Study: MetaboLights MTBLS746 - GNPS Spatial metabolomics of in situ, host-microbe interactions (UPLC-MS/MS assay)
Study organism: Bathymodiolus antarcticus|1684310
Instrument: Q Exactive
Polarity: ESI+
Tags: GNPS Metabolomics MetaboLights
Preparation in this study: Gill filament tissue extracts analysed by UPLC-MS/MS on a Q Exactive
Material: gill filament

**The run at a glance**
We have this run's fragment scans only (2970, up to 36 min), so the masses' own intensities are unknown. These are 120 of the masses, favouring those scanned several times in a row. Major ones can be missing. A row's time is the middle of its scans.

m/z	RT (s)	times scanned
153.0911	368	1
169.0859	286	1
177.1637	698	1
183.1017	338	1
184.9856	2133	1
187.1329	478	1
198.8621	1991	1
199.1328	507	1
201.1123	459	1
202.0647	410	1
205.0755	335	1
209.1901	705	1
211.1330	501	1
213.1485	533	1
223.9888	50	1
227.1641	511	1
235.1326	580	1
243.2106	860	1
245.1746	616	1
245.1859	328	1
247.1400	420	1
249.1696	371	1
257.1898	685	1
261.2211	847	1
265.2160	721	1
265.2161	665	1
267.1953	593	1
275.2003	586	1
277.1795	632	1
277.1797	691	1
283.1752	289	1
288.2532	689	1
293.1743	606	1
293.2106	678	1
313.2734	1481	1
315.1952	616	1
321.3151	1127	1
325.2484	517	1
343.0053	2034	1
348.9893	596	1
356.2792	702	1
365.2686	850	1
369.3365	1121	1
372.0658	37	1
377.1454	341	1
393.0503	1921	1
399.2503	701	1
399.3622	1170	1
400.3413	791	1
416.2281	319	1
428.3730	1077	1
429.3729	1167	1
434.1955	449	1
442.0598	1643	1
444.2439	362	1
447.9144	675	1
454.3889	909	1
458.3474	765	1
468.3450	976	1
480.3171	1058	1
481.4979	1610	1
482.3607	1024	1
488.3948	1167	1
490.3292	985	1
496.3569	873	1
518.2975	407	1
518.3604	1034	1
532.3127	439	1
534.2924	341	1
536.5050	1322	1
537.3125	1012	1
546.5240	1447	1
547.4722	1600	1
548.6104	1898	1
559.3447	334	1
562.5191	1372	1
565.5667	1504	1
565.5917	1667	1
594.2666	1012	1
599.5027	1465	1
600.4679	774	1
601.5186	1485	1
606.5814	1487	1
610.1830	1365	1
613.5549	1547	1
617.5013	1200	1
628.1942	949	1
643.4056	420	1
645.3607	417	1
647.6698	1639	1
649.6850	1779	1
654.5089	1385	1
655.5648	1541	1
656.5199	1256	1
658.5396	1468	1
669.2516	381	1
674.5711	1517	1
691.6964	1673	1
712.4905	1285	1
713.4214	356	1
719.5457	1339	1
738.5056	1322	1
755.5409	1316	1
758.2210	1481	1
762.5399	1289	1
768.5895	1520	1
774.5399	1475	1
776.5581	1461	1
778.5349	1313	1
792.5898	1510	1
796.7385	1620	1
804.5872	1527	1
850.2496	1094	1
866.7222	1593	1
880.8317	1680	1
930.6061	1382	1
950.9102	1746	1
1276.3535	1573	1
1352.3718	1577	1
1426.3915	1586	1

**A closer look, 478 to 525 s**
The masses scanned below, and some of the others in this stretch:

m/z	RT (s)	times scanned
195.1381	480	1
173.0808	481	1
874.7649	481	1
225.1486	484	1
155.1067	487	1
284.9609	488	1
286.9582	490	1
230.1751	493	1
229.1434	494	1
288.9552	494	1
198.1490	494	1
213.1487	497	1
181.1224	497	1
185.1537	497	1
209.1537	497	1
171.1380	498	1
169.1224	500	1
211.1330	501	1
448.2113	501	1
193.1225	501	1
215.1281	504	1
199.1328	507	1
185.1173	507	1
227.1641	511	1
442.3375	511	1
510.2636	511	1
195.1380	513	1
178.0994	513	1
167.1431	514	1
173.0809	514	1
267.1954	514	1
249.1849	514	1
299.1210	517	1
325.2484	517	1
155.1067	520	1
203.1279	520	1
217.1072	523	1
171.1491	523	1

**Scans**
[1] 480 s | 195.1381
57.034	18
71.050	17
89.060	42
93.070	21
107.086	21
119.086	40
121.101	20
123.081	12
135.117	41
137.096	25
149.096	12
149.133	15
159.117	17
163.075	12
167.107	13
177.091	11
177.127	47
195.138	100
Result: C12H19O2+; most likely C12H18O2 as [M+H]+. No structure assigned.

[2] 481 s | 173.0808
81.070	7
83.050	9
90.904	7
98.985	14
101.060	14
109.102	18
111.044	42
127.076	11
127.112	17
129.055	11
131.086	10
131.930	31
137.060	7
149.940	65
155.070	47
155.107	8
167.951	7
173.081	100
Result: Ion formula C8H13O4+; adduct and structure open.

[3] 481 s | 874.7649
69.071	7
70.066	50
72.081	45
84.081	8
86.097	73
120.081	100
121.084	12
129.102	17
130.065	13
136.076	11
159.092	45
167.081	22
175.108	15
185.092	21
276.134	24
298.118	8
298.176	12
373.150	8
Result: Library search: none. Formula: undetermined. Small ions: 159.092 C10H11N2+, 120.081 C8H10N+, 86.097 C5H12N+, 72.081 C4H10N+, 70.066 C4H8N+.

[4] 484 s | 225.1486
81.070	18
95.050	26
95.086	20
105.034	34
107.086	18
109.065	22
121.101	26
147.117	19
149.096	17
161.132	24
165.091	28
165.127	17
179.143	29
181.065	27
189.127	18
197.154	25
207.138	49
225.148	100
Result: C13H21O3+; most likely C13H20O3 as [M+H]+. No structure assigned.

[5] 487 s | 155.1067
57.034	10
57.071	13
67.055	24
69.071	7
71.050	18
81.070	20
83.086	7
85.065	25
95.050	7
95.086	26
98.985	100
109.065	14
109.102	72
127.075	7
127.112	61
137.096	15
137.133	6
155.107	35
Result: C9H15O2+; most likely C9H14O2 as [M+H]+. No structure assigned.

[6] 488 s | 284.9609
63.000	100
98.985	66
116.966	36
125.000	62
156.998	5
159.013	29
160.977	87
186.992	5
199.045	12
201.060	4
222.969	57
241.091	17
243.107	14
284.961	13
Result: Tentatively Tris(2-chloroethyl) phosphate, O=P(OCCCl)(OCCCl)OCCCl or a related isomer (C6H12Cl3O4P, [M+H]+). Likely class: Organic phosphoric acids and derivatives.
Possible structures for C6H12Cl3O4P [M+H]+ (probability):
Tris(2-chloroethyl) phosphate, O=P(OCCCl)(OCCCl)OCCCl, p=0.44
something else, p=0.56

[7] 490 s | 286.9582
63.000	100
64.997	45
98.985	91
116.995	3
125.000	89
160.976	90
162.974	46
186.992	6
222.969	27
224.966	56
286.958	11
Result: C6H13Cl3O4P+; most likely C6H12Cl3O4P as [M+H]+. No structure assigned. Likely class: Organic phosphoric acids and derivatives. The selected precursor is its M+2 isotope peak.

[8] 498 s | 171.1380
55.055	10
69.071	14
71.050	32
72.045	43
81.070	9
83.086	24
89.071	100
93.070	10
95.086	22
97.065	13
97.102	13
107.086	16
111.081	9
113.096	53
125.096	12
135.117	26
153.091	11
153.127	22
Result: C10H19O2+; most likely C10H18O2 as [M+H]+. No structure assigned.
Possible structures for C10H18O2 [M+H]+ (probability):
3-hexenyl butyrate, CCC=CCCOC(=O)CCC, p=0.11
delta-Decalactone, CCCCCC1CCCC(=O)O1, p=0.10
Citronellic acid, CC(C)=CCCC(C)CC(=O)O, p=0.06
3Z-Hexenyl isobutyrate, CCC=CCCOC(=O)C(C)C, p=0.04
something else, p=0.69

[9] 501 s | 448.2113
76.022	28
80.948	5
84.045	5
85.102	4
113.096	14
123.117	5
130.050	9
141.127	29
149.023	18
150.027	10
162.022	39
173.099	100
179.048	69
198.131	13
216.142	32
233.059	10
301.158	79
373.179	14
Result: Tentative composition C19H34N3O7S+. Likely class: Carboxylic acids and derivatives.
Possible structures for C19H33N3O7S [M+H]+ (probability):
CCCCCCCCC(=O)SCC(NC(=O)CCC(N)C(=O)O)C(=O)NCC(=O)O, p=0.05
CCCCCCC(CC=O)SCC(NC(=O)CCC(N)C(=O)O)C(=O)NCC(=O)O, p=0.05
something else, p=0.90

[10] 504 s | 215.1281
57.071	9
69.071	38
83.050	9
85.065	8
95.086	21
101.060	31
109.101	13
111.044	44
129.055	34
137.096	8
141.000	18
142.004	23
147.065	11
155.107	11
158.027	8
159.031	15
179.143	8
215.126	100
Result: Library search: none. Formula: undetermined. Precursor loses C2H4O2 to 155.107, C6H10O4 to 69.071. Small ions: 129.055 C6H9O3+, 111.044 C6H7O2+, 101.060 C5H9O2+, 95.086 C7H11+, 69.071 C5H9+.

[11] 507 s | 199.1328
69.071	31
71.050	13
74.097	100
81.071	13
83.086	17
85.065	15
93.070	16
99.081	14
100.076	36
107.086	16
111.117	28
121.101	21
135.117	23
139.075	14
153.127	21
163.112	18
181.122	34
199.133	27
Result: C11H19O3+; most likely C11H18O3 as [M+H]+. No structure assigned.

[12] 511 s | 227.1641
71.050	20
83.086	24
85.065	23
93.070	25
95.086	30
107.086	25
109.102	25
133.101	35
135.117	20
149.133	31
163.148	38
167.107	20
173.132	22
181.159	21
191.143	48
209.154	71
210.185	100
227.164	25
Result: C13H23O3+; most likely C13H22O3 as [M+H]+. No structure assigned.

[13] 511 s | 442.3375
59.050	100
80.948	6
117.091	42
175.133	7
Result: [M+NH4]+ of C21H44O8, probably PPG (7), CC(O)COC(C)COC(C)COC(C)COC(C)COC(C)COC(C)CO. Likely class: Organooxygen compounds.
Possible structures for C21H44O8 [M+NH4]+ (probability):
PPG (7), CC(O)COC(C)COC(C)COC(C)COC(C)COC(C)COC(C)CO, p=0.84
CC(O)COCC(C)OCC(C)OCC(C)OCC(C)OCC(C)OCC(C)O, p=0.03
something else, p=0.13

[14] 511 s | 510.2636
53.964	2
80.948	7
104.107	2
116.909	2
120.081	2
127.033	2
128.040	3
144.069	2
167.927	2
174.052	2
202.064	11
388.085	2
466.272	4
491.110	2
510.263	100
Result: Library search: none. Formula: undetermined. Small ions: 120.081 C8H10N+, 104.107 C5H14NO+.

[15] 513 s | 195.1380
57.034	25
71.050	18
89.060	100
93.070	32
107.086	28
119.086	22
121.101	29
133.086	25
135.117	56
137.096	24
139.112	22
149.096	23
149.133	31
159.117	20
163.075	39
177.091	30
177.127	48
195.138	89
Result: C12H19O2+; most likely C12H18O2 as [M+H]+. No structure assigned.

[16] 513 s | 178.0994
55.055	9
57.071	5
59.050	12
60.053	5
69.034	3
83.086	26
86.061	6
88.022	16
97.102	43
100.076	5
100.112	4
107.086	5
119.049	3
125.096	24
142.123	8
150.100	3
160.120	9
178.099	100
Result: [M+H]+ of C8H16ClNO; best candidate, uncertain: 8-chlorooctanamide, NC(=O)CCCCCCCCl.
Possible structures for C8H16ClNO [M+H]+ (probability):
8-chlorooctanamide, NC(=O)CCCCCCCCl, p=0.59
something else, p=0.41

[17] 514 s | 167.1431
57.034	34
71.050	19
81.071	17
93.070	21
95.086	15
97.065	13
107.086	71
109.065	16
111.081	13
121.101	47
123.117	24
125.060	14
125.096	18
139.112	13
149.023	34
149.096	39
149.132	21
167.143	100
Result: C11H19O+; most likely C11H18O as [M+H]+. No structure assigned.
Possible structures for C11H18O [M+H]+ (probability):
Nopol, CC1(C)C2CC=C(CCO)C1C2, p=0.12
something else, p=0.88

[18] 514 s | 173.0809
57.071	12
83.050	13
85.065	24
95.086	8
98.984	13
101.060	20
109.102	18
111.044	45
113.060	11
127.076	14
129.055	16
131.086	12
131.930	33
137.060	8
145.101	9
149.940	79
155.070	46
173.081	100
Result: Ion formula C8H13O4+; adduct and structure open.

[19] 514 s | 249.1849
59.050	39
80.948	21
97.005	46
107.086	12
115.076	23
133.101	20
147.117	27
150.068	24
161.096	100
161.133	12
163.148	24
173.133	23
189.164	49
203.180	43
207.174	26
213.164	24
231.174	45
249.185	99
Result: Ion formula C16H25O2+; adduct and structure open.
Possible structures for C16H24O2 [M+H]+ (probability):
CC(=O)C1(C)C(=O)C2=C(CCCC2(C)C)CC1C, p=0.06
CC1(C)CCCC2(C)C1=CCC1(C)OC(=O)CC12, p=0.05
something else, p=0.89

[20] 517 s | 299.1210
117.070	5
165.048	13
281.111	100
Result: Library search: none. Tentative formulas, best first: C17H19N2OS+, score 0.69. The first would be C17H18N2OS as [M+H]+. Precursor loses H2O to 281.111.

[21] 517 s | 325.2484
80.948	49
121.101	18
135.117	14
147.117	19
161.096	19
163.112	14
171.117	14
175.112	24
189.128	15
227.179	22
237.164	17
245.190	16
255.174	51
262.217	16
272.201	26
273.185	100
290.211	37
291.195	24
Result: Tentative composition C18H33N2O3+. The call may need more than this one scan.

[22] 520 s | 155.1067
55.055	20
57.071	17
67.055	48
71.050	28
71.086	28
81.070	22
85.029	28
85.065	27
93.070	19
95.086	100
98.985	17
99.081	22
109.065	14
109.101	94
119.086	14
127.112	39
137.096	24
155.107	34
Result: C9H15O2+; most likely C9H14O2 as [M+H]+. No structure assigned.
Possible structures for C9H14O2 [M+H]+ (probability):
5-pent-1-enyloxolan-2-one, CCCC=CC1CCC(=O)O1, p=0.11
something else, p=0.89

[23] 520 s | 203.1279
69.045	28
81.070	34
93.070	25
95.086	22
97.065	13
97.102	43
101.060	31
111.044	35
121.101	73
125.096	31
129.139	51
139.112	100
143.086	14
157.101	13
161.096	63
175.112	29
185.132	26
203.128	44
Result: C10H19O4+; most likely C10H18O4 as [M+H]+. No structure assigned.
Possible structures for C10H18O4 [M+H]+ (probability):
Sebacic acid, O=C(O)CCCCCCCCC(=O)O, p=0.20
something else, p=0.80

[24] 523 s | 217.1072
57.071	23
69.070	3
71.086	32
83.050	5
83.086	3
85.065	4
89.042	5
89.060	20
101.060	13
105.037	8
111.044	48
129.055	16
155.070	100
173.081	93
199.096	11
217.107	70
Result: Tentatively Lactone G (AA-DEG), O=C1CCCCC(=O)OCCOCCO1 or a related isomer (C10H16O5, [M+H]+).
Possible structures for C10H16O5 [M+H]+ (probability):
Lactone G (AA-DEG), O=C1CCCCC(=O)OCCOCCO1, p=0.30
something else, p=0.70

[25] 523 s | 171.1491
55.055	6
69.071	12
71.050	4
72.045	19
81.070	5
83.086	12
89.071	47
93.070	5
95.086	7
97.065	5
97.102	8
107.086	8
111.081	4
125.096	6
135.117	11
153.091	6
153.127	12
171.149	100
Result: Tentatively 3-Cyclohexyl-1,1-dimethylurea, CN(C)C(=O)NC1CCCCC1 or a related isomer (C9H18N2O, [M+H]+).
Possible structures for C9H18N2O [M+H]+ (probability):
3-Cyclohexyl-1,1-dimethylurea, CN(C)C(=O)NC1CCCCC1, p=0.28
something else, p=0.72

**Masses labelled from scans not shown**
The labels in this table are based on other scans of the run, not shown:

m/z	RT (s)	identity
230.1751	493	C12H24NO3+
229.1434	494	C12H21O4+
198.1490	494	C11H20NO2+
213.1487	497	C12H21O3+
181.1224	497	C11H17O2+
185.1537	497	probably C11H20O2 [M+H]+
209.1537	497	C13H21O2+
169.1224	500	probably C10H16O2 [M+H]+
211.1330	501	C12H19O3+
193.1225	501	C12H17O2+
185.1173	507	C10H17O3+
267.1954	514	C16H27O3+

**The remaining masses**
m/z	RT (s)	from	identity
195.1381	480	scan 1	probably C12H18O2 [M+H]+
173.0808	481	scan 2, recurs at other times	probably C8H13O4+ (perhaps background, or a peak's tail)
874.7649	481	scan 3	unknown
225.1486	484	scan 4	probably C13H20O3 [M+H]+
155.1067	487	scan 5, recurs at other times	probably C9H14O2 [M+H]+ (perhaps background, or a peak's tail)
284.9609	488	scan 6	tentatively Tris(2-chloroethyl) phosphate or an isomer, C6H12Cl3O4P [M+H]+, usually a lab contaminant
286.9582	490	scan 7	perhaps an isotope peak of C6H13Cl3O4P+
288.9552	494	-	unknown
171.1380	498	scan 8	probably C10H18O2 [M+H]+
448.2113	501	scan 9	tentatively C19H34N3O7S+
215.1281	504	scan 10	unknown
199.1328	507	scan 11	probably C11H18O3 [M+H]+
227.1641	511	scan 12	probably C13H22O3 [M+H]+
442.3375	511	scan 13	likely PPG (7), C21H44O8 [M+NH4]+, usually a lab contaminant
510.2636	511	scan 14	unknown
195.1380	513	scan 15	probably C12H18O2 [M+H]+
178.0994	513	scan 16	tentatively 8-chlorooctanamide, C8H16ClNO [M+H]+
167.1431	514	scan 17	probably C11H18O [M+H]+
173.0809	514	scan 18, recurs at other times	C8H13O4+ (perhaps background, or a peak's tail)
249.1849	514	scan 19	C16H25O2+
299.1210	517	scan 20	unknown
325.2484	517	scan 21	tentatively C18H33N2O3+
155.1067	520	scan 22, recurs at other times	probably C9H14O2 [M+H]+ (perhaps background, or a peak's tail)
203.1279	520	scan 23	probably C10H18O4 [M+H]+
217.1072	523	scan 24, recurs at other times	tentatively Lactone G (AA-DEG) or an isomer, C10H16O5 [M+H]+, usually a lab contaminant (perhaps background, or a peak's tail)
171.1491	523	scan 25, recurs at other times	tentatively 3-Cyclohexyl-1,1-dimethylurea or an isomer, C9H18N2O [M+H]+ (perhaps background, or a peak's tail)